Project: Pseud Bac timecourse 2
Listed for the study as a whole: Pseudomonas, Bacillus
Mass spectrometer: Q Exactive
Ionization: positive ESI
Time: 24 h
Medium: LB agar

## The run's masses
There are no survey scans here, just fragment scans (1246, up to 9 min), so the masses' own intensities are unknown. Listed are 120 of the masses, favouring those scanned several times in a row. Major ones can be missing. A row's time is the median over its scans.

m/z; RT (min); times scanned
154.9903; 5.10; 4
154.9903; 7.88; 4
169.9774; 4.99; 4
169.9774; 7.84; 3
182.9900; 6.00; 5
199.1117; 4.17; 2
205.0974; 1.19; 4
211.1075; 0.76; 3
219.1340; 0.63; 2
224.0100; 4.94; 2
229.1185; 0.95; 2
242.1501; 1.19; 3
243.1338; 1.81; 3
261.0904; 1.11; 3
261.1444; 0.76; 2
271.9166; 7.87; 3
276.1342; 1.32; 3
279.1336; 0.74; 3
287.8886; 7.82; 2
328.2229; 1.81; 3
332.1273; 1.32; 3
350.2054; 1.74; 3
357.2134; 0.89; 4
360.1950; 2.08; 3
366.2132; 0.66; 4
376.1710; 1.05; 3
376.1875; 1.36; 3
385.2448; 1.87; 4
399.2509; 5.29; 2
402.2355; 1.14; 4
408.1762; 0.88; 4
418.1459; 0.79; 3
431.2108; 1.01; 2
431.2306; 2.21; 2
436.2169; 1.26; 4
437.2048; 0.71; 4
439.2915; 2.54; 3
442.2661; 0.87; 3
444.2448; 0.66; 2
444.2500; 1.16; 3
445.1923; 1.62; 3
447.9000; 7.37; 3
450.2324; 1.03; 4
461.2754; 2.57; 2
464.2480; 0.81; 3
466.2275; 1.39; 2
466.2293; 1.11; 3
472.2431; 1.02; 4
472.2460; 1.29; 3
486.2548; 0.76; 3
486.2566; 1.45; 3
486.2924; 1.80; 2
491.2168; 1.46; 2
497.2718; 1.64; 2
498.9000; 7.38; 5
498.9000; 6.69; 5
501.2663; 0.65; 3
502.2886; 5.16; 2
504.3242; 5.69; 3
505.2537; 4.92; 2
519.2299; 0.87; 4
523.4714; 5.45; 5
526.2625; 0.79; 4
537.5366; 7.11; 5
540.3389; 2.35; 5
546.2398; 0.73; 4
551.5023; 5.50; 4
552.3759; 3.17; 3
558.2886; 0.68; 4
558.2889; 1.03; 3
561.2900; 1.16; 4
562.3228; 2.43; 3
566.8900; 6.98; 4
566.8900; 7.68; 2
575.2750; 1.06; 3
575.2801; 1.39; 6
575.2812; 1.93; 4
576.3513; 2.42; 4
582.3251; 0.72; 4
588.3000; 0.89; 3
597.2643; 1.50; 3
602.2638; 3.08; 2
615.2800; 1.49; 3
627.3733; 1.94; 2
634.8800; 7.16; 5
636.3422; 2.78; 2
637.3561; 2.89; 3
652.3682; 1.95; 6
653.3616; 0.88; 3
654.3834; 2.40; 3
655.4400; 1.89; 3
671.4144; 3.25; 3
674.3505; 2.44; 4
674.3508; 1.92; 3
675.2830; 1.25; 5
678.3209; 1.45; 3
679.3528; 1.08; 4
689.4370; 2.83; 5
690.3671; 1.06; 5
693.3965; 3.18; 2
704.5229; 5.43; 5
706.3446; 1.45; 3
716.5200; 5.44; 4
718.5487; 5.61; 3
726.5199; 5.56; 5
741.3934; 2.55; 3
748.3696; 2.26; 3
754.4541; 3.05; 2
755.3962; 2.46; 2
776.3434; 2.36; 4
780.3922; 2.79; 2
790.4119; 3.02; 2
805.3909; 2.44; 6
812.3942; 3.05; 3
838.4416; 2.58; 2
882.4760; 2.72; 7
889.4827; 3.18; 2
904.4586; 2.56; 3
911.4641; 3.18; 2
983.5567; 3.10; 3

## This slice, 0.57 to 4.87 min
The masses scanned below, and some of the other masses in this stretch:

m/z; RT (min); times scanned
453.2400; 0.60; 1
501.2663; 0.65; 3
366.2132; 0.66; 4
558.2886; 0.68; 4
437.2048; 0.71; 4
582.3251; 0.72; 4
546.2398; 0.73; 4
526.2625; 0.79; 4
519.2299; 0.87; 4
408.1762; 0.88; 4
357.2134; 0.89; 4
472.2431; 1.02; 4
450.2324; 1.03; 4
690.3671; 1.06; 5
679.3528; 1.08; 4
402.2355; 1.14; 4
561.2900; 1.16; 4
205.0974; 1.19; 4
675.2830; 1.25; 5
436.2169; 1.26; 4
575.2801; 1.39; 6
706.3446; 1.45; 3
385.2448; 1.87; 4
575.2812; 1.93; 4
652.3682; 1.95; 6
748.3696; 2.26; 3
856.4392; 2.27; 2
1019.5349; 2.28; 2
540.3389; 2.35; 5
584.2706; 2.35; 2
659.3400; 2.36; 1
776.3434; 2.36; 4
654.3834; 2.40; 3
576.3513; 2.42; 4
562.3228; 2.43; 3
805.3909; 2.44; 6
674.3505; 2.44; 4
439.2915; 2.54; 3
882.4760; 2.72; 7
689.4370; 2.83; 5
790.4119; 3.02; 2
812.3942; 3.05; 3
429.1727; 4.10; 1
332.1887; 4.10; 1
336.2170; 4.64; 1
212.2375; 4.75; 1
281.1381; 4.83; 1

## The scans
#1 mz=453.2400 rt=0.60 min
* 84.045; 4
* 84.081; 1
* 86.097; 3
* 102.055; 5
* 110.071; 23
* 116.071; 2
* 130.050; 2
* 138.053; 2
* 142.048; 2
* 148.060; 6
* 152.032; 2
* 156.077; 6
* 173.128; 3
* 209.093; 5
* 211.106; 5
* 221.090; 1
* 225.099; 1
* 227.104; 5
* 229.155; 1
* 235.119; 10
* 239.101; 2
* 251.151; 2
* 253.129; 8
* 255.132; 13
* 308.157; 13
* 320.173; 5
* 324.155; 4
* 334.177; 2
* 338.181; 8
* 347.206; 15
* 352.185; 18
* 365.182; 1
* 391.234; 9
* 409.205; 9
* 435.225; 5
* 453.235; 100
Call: Low-mass fragments fit 173.128 C8H17N2O2+, 156.077 C6H10N3O2+, 130.050 C5H8NO3+, 116.071 C5H10NO2+, 110.071 C5H8N3+, 102.055 C4H8NO2+, 86.097 C5H12N+, 84.081 C5H10N+, 84.045 C4H6NO+. Possible markers: 110.071 (histidine immonium), 84.045 (glutamate or glutamine fragment).

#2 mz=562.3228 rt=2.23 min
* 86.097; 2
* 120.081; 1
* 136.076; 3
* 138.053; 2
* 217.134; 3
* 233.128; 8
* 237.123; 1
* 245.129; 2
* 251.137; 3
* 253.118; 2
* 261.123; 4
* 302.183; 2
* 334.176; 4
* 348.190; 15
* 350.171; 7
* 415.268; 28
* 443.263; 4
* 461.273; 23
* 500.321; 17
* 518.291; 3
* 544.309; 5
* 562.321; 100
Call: [M+Na]+ of C26H45N5O7; a weak lead is CCC(C)C(N)C(=O)N1CCCC1C(=O)N1CCCC1C(=O)NC(CC(C)C)C(=O)NC(C(=O)O)C(C)O or something close to it. Confidence 0.52. Class: Polypeptides.
Ranked candidates for C26H45N5O7 [M+Na]+: CCC(C)C(N)C(=O)N1CCCC1C(=O)N1CCCC1C(=O)NC(CC(C)C)C(=O)NC(C(=O)O)C(C)O: 26%; CCC(C)C(N)C(=O)N1CCCC1C(=O)N1CCCC1C(=O)NC(C(=O)NC(C(=O)O)C(C)O)C(C)CC (in silico): 5%; CC(C)CC(N)C(=O)N1CCCC1C(=O)N1CCCC1C(=O)NC(CC(C)C)C(=O)NC(C(=O)O)C(C)O (in silico): 3%; CCC(C)C(NC(=O)C1CCCN1C(=O)C1CCCN1C(=O)C(N)CC(C)C)C(=O)NC(C(=O)O)C(C)O (in silico): 3%; none of these: 63%
Assigned peaks: 562.321: C26H45N5NaO7+ precursor; 544.309: C26H43N5NaO6+ (H2O lost); 500.321: C25H43N5NaO4+ (CH2O3 lost); 461.273: C22H38N4NaO5+; 443.263: C22H36N4NaO4+; 350.171: C17H24N3O5+; 348.190: C16H27N3NaO4+; 334.176: C17H24N3O4+; 261.123: C14H17N2O3+; 253.118: C12H17N2O4+; 251.137: C11H20N2NaO3+; 245.129: C14H17N2O2+; 237.123: C12H17N2O3+; 233.128: C13H17N2O2+; 217.134: C13H17N2O+; 138.053: C5H9NNaO2+; 136.076: C8H10NO+; 120.081: C8H10N+; 86.097: C5H12N+

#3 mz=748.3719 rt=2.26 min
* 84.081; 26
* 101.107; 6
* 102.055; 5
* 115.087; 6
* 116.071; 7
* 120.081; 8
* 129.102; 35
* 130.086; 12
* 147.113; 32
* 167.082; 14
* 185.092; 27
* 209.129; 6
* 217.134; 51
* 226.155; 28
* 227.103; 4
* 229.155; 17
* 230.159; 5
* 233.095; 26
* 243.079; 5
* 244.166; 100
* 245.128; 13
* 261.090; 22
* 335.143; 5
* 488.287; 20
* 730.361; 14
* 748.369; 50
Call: Likely CSCCC(NC(=O)C(N)CCC(=O)O)C(=O)N1CCCC1C(=O)NC(Cc1ccccc1)C(=O)N1CCCC1C(=O)NC(CCCCN)C(=O)O or a close isomer (C35H53N7O9S, [M+H]+). Confidence 0.78. Class: Polypeptides.
Assigned peaks: 748.369: C35H54N7O9S+ precursor; 730.361: C35H52N7O8S+ (H2O lost); 245.128: C14H17N2O2+; 244.166: C11H22N3O3+; 243.079: C10H15N2O3S+; 229.155: C11H21N2O3+; 227.103: C10H15N2O4+; 226.155: C11H20N3O2+; 217.134: C13H17N2O+; 209.129: C11H17N2O2+; 185.092: C8H13N2O3+; 167.082: C8H11N2O2+; 147.113: C6H15N2O2+; 130.086: C6H12NO2+; 129.102: C6H13N2O+; 120.081: C8H10N+; 116.071: C5H10NO2+; 115.087: C5H11N2O+; 102.055: C4H8NO2+; 101.107: C5H13N2+; 84.081: C5H10N+

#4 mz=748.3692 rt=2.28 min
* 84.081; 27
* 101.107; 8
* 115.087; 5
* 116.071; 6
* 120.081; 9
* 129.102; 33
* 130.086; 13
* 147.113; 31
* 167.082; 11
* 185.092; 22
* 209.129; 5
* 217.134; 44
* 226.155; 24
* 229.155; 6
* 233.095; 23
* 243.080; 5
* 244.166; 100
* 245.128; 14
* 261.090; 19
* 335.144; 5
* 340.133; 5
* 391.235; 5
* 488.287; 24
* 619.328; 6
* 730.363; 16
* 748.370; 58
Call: Likely CSCCC(NC(=O)C(N)CCC(=O)O)C(=O)N1CCCC1C(=O)NC(Cc1ccccc1)C(=O)N1CCCC1C(=O)NC(CCCCN)C(=O)O or a close isomer (C35H53N7O9S, [M+H]+). Confidence 0.78. Class: Polypeptides.
Assigned peaks: 748.370: C35H54N7O9S+ precursor; 619.328: C30H47N6O6S+; 391.235: C20H31N4O4+; 245.128: C14H17N2O2+; 244.166: C11H22N3O3+; 229.155: C11H21N2O3+; 226.155: C11H20N3O2+; 217.134: C13H17N2O+; 209.129: C11H17N2O2+; 185.092: C8H13N2O3+; 167.082: C8H11N2O2+; 147.113: C6H15N2O2+; 130.086: C6H12NO2+; 129.102: C6H13N2O+; 120.081: C8H10N+; 116.071: C5H10NO2+; 115.087: C5H11N2O+; 101.107: C5H13N2+; 84.081: C5H10N+

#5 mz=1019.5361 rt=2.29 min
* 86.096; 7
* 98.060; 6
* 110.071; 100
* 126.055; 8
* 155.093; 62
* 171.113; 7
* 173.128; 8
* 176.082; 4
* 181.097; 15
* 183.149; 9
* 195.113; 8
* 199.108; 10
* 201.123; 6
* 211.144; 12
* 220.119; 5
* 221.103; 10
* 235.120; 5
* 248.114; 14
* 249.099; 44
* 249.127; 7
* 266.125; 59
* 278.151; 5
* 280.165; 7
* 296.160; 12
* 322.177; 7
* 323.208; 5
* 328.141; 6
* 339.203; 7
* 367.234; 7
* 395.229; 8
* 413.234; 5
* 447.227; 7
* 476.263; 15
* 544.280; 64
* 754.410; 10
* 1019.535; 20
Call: Tentative composition C46H75N12O12S+. Confidence 0.62.
Assigned peaks: 1019.535: C46H75N12O12S+ precursor; 280.165: C14H22N3O3+; 266.125: C11H16N5O3+; 248.114: C11H14N5O2+; 220.119: C10H14N5O+; 201.123: C9H17N2O3+; 183.149: C10H19N2O+; 176.082: C9H10N3O+; 173.128: C8H17N2O2+; 171.113: C8H15N2O2+; 155.093: C6H11N4O+; 126.055: C6H8NO2+; 110.071: C5H8N3+; 98.060: C5H8NO+; 86.096: C5H12N+

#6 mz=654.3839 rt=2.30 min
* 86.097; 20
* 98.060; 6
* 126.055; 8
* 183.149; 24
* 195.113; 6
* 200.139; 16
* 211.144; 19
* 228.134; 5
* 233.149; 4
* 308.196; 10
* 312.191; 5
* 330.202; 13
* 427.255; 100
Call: [M+H]+ of C30H51N7O9; a weak lead is CCC(C)C(NC(=O)C(N)CC(N)=O)C(=O)N1CCCC1C(=O)N1CCCC1C(=O)NC(CC(C)C)C(=O)NC(C(=O)O)C(C)O or something close to it. Confidence 0.51. Class: Polypeptides.
Assigned peaks: 427.255: C20H35N4O6+; 330.202: C15H28N3O5+; 312.191: C15H26N3O4+; 308.196: C16H26N3O3+; 233.149: C10H21N2O4+; 228.134: C10H18N3O3+; 211.144: C11H19N2O2+; 200.139: C9H18N3O2+; 195.113: C10H15N2O2+; 183.149: C10H19N2O+; 126.055: C6H8NO2+; 98.060: C5H8NO+; 86.097: C5H12N+

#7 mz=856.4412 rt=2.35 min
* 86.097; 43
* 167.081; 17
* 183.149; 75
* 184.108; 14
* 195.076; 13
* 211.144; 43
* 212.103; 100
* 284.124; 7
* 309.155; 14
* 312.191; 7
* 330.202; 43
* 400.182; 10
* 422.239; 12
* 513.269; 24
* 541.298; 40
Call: Tentative composition C37H62N9O14+. Confidence 0.81.
Assigned peaks: 330.202: C15H28N3O5+; 312.191: C15H26N3O4+; 284.124: C12H18N3O5+; 212.103: C9H14N3O3+; 211.144: C11H19N2O2+; 195.076: C9H11N2O3+; 184.108: C8H14N3O2+; 183.149: C10H19N2O+; 167.081: C8H11N2O2+; 86.097: C5H12N+

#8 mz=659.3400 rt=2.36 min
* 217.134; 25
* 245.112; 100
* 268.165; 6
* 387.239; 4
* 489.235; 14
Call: Likely CC(NC(=O)C(N)C(C)C)C(=O)N1CCCC1C(=O)NC(Cc1ccccc1)C(=O)N1CCCC1C(=O)NC(CCC(=O)O)C(=O)O or a close isomer (C32H46N6O9, [M+H]+). Confidence 0.79. Class: Carboxylic acids and derivatives.
Assigned peaks: 489.235: C24H33N4O7+; 268.165: C13H22N3O3+; 245.112: C10H17N2O5+; 217.134: C13H17N2O+

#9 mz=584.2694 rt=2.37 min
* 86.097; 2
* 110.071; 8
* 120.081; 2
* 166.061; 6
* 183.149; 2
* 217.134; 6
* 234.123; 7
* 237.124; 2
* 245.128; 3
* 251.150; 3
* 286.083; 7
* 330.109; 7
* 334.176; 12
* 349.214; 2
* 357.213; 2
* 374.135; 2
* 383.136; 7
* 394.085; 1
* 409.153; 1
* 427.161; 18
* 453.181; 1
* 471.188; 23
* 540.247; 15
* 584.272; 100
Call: C24H43N5NaO8S+; most likely C24H43N5O8S as [M+Na]+. No structure assigned. This scan alone may not settle the call. Confidence 0.90.
Assigned peaks: 584.272: C24H43N5NaO8S+ precursor; 471.188: C18H32N4NaO7S+; 427.161: C16H28N4NaO6S+; 383.136: C14H24N4NaO5S+; 251.150: C12H19N4O2+; 245.128: C14H17N2O2+; 234.123: C12H16N3O2+; 217.134: C13H17N2O+; 183.149: C10H19N2O+; 166.061: C7H8N3O2+; 120.081: C8H10N+; 110.071: C5H8N3+; 86.097: C5H12N+

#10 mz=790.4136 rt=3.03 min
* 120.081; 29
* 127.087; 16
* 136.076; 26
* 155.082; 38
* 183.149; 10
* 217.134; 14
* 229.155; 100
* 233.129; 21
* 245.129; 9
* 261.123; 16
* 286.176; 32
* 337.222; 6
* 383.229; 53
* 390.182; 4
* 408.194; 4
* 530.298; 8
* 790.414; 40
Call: Likely CCC(C)C(NC(=O)C1CCCN1C(=O)CNC(=O)C1CCCN1C(=O)C(Cc1ccccc1)NC(=O)C1CCCN1C(=O)C(N)Cc1ccc(O)cc1)C(=O)O or a close isomer (C41H55N7O9, [M+H]+). Confidence 0.72.
Assigned peaks: 790.414: C41H56N7O9+ precursor; 530.298: C27H40N5O6+; 408.194: C24H22N7+; 390.182: C23H24N3O3+; 286.176: C13H24N3O4+; 261.123: C14H17N2O3+; 245.129: C14H17N2O2+; 233.129: C13H17N2O2+; 229.155: C11H21N2O3+; 217.134: C13H17N2O+; 183.149: C10H19N2O+; 155.082: C7H11N2O2+; 136.076: C8H10NO+; 127.087: C6H11N2O+; 120.081: C8H10N+

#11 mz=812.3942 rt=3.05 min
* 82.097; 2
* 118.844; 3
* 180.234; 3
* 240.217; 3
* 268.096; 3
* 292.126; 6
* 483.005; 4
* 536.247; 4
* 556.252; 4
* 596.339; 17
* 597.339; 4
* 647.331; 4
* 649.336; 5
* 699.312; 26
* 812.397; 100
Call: Appears at about the same time as scan 10, and together they fit one molecule, C41H55N7O9, as [M+H]+ there and [M+Na]+ here. The ion is then C41H55N7NaO9+.
Ranked candidates for C41H55N7O9 [M+Na]+: CCC(C)C(NC(=O)C1CCCN1C(=O)CNC(=O)C1CCCN1C(=O)C(Cc1ccccc1)NC(=O)C1CCCN1C(=O)C(N)Cc1ccc(O)cc1)C(=O)O: 39%; CC(C)CC(NC(=O)C1CCCN1C(=O)CNC(=O)C1CCCN1C(=O)C(Cc1ccccc1)NC(=O)C1CCCN1C(=O)C(N)Cc1ccc(O)cc1)C(=O)O (in silico): 3%; none of these: 58%
Assigned peaks: 812.397: C41H55N7NaO9+ precursor; 240.217: C10H27N5Na+

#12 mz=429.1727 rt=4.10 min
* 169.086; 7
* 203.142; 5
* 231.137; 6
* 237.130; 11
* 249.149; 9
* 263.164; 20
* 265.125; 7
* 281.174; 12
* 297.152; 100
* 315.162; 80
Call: Candidate ion formulas, none certain: C24H29O5S+ 0.26.

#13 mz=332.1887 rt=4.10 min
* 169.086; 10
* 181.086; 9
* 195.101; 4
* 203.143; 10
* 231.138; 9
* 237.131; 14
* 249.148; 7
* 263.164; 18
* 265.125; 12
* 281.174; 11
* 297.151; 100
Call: Tentative composition C16H30NO4S+. Confidence 0.51.
Assigned peaks: 297.151: C16H25O3S+ (H2O + NH3 lost); 281.174: C16H25O4+; 265.125: C15H21O2S+; 263.164: C16H23O3+; 249.148: C15H21O3+; 237.131: C14H21OS+; 231.138: C15H19O2+; 203.143: C14H19O+; 195.101: C11H15O3+; 181.086: C10H13O3+; 169.086: C9H13O3+

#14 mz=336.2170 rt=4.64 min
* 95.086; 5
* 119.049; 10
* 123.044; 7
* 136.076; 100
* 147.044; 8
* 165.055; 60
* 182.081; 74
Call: C10:0 N-Acyl Tyrosine, C19H29NO4, [M+H]+, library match (level 2). SMILES CCCCCCCCCC(=O)NC(Cc1ccc(O)cc1)C(=O)O Regioisomers cannot be ruled out by MS2.
Assigned peaks: 182.081: C9H12NO3+ from *NC(Cc1ccc(O)cc1)C(=O)O; 165.055: C9H9O3+ from *C(Cc1ccc(O)cc1)C(=O)O; 147.044: C9H7O2+; 136.076: C8H10NO+ tyrosine immonium; 123.044: C7H7O2+; 119.049: C8H7O+; 95.086: C7H11+

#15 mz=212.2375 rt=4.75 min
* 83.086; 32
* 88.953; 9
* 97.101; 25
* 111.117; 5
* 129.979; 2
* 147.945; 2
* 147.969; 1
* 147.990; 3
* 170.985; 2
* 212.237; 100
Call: Composition C14H30N+; not identified further. Confidence 1.00.
Assigned peaks: 212.237: C14H30N+ precursor; 111.117: C8H15+; 97.101: C7H13+; 83.086: C6H11+

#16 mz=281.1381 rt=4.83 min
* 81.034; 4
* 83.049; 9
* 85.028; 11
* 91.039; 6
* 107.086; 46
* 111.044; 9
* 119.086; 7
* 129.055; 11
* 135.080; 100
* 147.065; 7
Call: Composition C15H21O5+; not identified further. Confidence 0.99.
Ranked candidates for C15H22O6 [M+H-H2O]+: Cc1ccc(C2OC(CO)C(O)C(C(O)CO)O2)cc1C: 9%; Cc1ccc(C2OCC(O)C(C(O)C(O)CO)O2)c(C)c1: 5%; none of these: 86%
Assigned peaks: 147.065: C6H11O4+; 135.080: C9H11O+; 129.055: C6H9O3+; 119.086: C9H11+; 111.044: C6H7O2+; 107.086: C8H11+; 91.039: C3H7O3+; 85.028: C4H5O2+; 83.049: C5H7O+; 81.034: C5H5O+

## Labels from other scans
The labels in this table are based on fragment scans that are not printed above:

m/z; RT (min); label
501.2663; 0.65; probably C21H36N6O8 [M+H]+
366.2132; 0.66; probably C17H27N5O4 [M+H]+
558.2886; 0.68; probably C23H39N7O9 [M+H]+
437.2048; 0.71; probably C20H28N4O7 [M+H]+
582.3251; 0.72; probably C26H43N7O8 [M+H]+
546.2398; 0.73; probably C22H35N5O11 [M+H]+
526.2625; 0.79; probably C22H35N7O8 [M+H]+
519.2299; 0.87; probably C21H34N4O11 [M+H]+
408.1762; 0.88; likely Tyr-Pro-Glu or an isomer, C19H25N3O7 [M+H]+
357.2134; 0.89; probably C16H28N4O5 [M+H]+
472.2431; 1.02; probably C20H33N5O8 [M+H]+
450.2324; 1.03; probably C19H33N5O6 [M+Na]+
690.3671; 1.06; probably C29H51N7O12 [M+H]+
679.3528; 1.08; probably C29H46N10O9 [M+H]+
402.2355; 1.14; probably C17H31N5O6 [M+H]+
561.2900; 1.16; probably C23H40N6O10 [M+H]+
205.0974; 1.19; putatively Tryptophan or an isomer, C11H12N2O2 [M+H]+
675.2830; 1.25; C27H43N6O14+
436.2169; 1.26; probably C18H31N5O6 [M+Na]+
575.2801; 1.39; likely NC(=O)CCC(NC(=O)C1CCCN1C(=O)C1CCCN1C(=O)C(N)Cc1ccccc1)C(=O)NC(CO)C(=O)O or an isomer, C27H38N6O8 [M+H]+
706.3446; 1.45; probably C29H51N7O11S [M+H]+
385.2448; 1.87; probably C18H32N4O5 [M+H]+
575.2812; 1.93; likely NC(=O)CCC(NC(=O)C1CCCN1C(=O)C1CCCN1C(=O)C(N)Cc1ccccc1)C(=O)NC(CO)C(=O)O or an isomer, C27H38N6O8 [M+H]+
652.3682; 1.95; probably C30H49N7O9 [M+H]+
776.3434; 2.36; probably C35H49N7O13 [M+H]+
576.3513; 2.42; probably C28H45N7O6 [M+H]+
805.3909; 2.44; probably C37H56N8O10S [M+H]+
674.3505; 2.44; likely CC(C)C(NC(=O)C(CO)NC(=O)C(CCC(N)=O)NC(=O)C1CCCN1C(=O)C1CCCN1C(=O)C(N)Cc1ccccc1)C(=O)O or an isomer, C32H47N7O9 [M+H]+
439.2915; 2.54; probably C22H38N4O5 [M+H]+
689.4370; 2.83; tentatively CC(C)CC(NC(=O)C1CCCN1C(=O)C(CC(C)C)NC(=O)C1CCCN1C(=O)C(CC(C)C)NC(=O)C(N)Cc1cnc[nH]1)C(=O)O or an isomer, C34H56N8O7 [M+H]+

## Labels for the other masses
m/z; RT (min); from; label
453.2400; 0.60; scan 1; no label
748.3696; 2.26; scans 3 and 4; likely CSCCC(NC(=O)C(N)CCC(=O)O)C(=O)N1CCCC1C(=O)NC(Cc1ccccc1)C(=O)N1CCCC1C(=O)NC(CCCCN)C(=O)O or an isomer, C35H53N7O9S [M+H]+
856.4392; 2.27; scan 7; tentatively C37H62N9O14+
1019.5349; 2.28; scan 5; tentatively C46H75N12O12S+
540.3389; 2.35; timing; probably [M+H]+ of the molecule that gives 562.3228 (C26H45N5O7)
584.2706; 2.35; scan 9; probably C24H43N5O8S [M+Na]+
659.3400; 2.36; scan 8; likely CC(NC(=O)C(N)C(C)C)C(=O)N1CCCC1C(=O)NC(Cc1ccccc1)C(=O)N1CCCC1C(=O)NC(CCC(=O)O)C(=O)O or an isomer, C32H46N6O9 [M+H]+
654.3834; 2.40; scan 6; tentatively CCC(C)C(NC(=O)C(N)CC(N)=O)C(=O)N1CCCC1C(=O)N1CCCC1C(=O)NC(CC(C)C)C(=O)NC(C(=O)O)C(C)O or an isomer, C30H51N7O9 [M+H]+
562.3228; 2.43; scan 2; tentatively CCC(C)C(N)C(=O)N1CCCC1C(=O)N1CCCC1C(=O)NC(CC(C)C)C(=O)NC(C(=O)O)C(C)O or an isomer, C26H45N5O7 [M+Na]+
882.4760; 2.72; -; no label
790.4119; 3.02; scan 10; likely CCC(C)C(NC(=O)C1CCCN1C(=O)CNC(=O)C1CCCN1C(=O)C(Cc1ccccc1)NC(=O)C1CCCN1C(=O)C(N)Cc1ccc(O)cc1)C(=O)O or an isomer, C41H55N7O9 [M+H]+
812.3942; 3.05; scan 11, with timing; probably [M+Na]+ of the molecule that gives 790.4119 (C41H55N7O9)
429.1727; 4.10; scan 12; no label
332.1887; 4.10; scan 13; tentatively C16H30NO4S+
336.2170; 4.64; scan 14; putatively C10:0 N-Acyl Tyrosine, C19H29NO4 [M+H]+
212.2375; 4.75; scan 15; C14H30N+
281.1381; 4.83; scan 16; C15H21O5+

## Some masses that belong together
- At 2.43 min, 2 masses probably come from one molecule, tentatively CCC(C)C(N)C(=O)N1CCCC1C(=O)N1CCCC1C(=O)NC(CC(C)C)C(=O)NC(C(=O)O)C(C)O or an isomer (C26H45N5O7): 562.3228 [M+Na]+ and 540.3389 [M+H]+.
- At 3.02 min, 2 masses probably come from one molecule, likely CCC(C)C(NC(=O)C1CCCN1C(=O)CNC(=O)C1CCCN1C(=O)C(Cc1ccccc1)NC(=O)C1CCCN1C(=O)C(N)Cc1ccc(O)cc1)C(=O)O or an isomer (C41H55N7O9): 790.4119 [M+H]+ and 812.3942 [M+Na]+.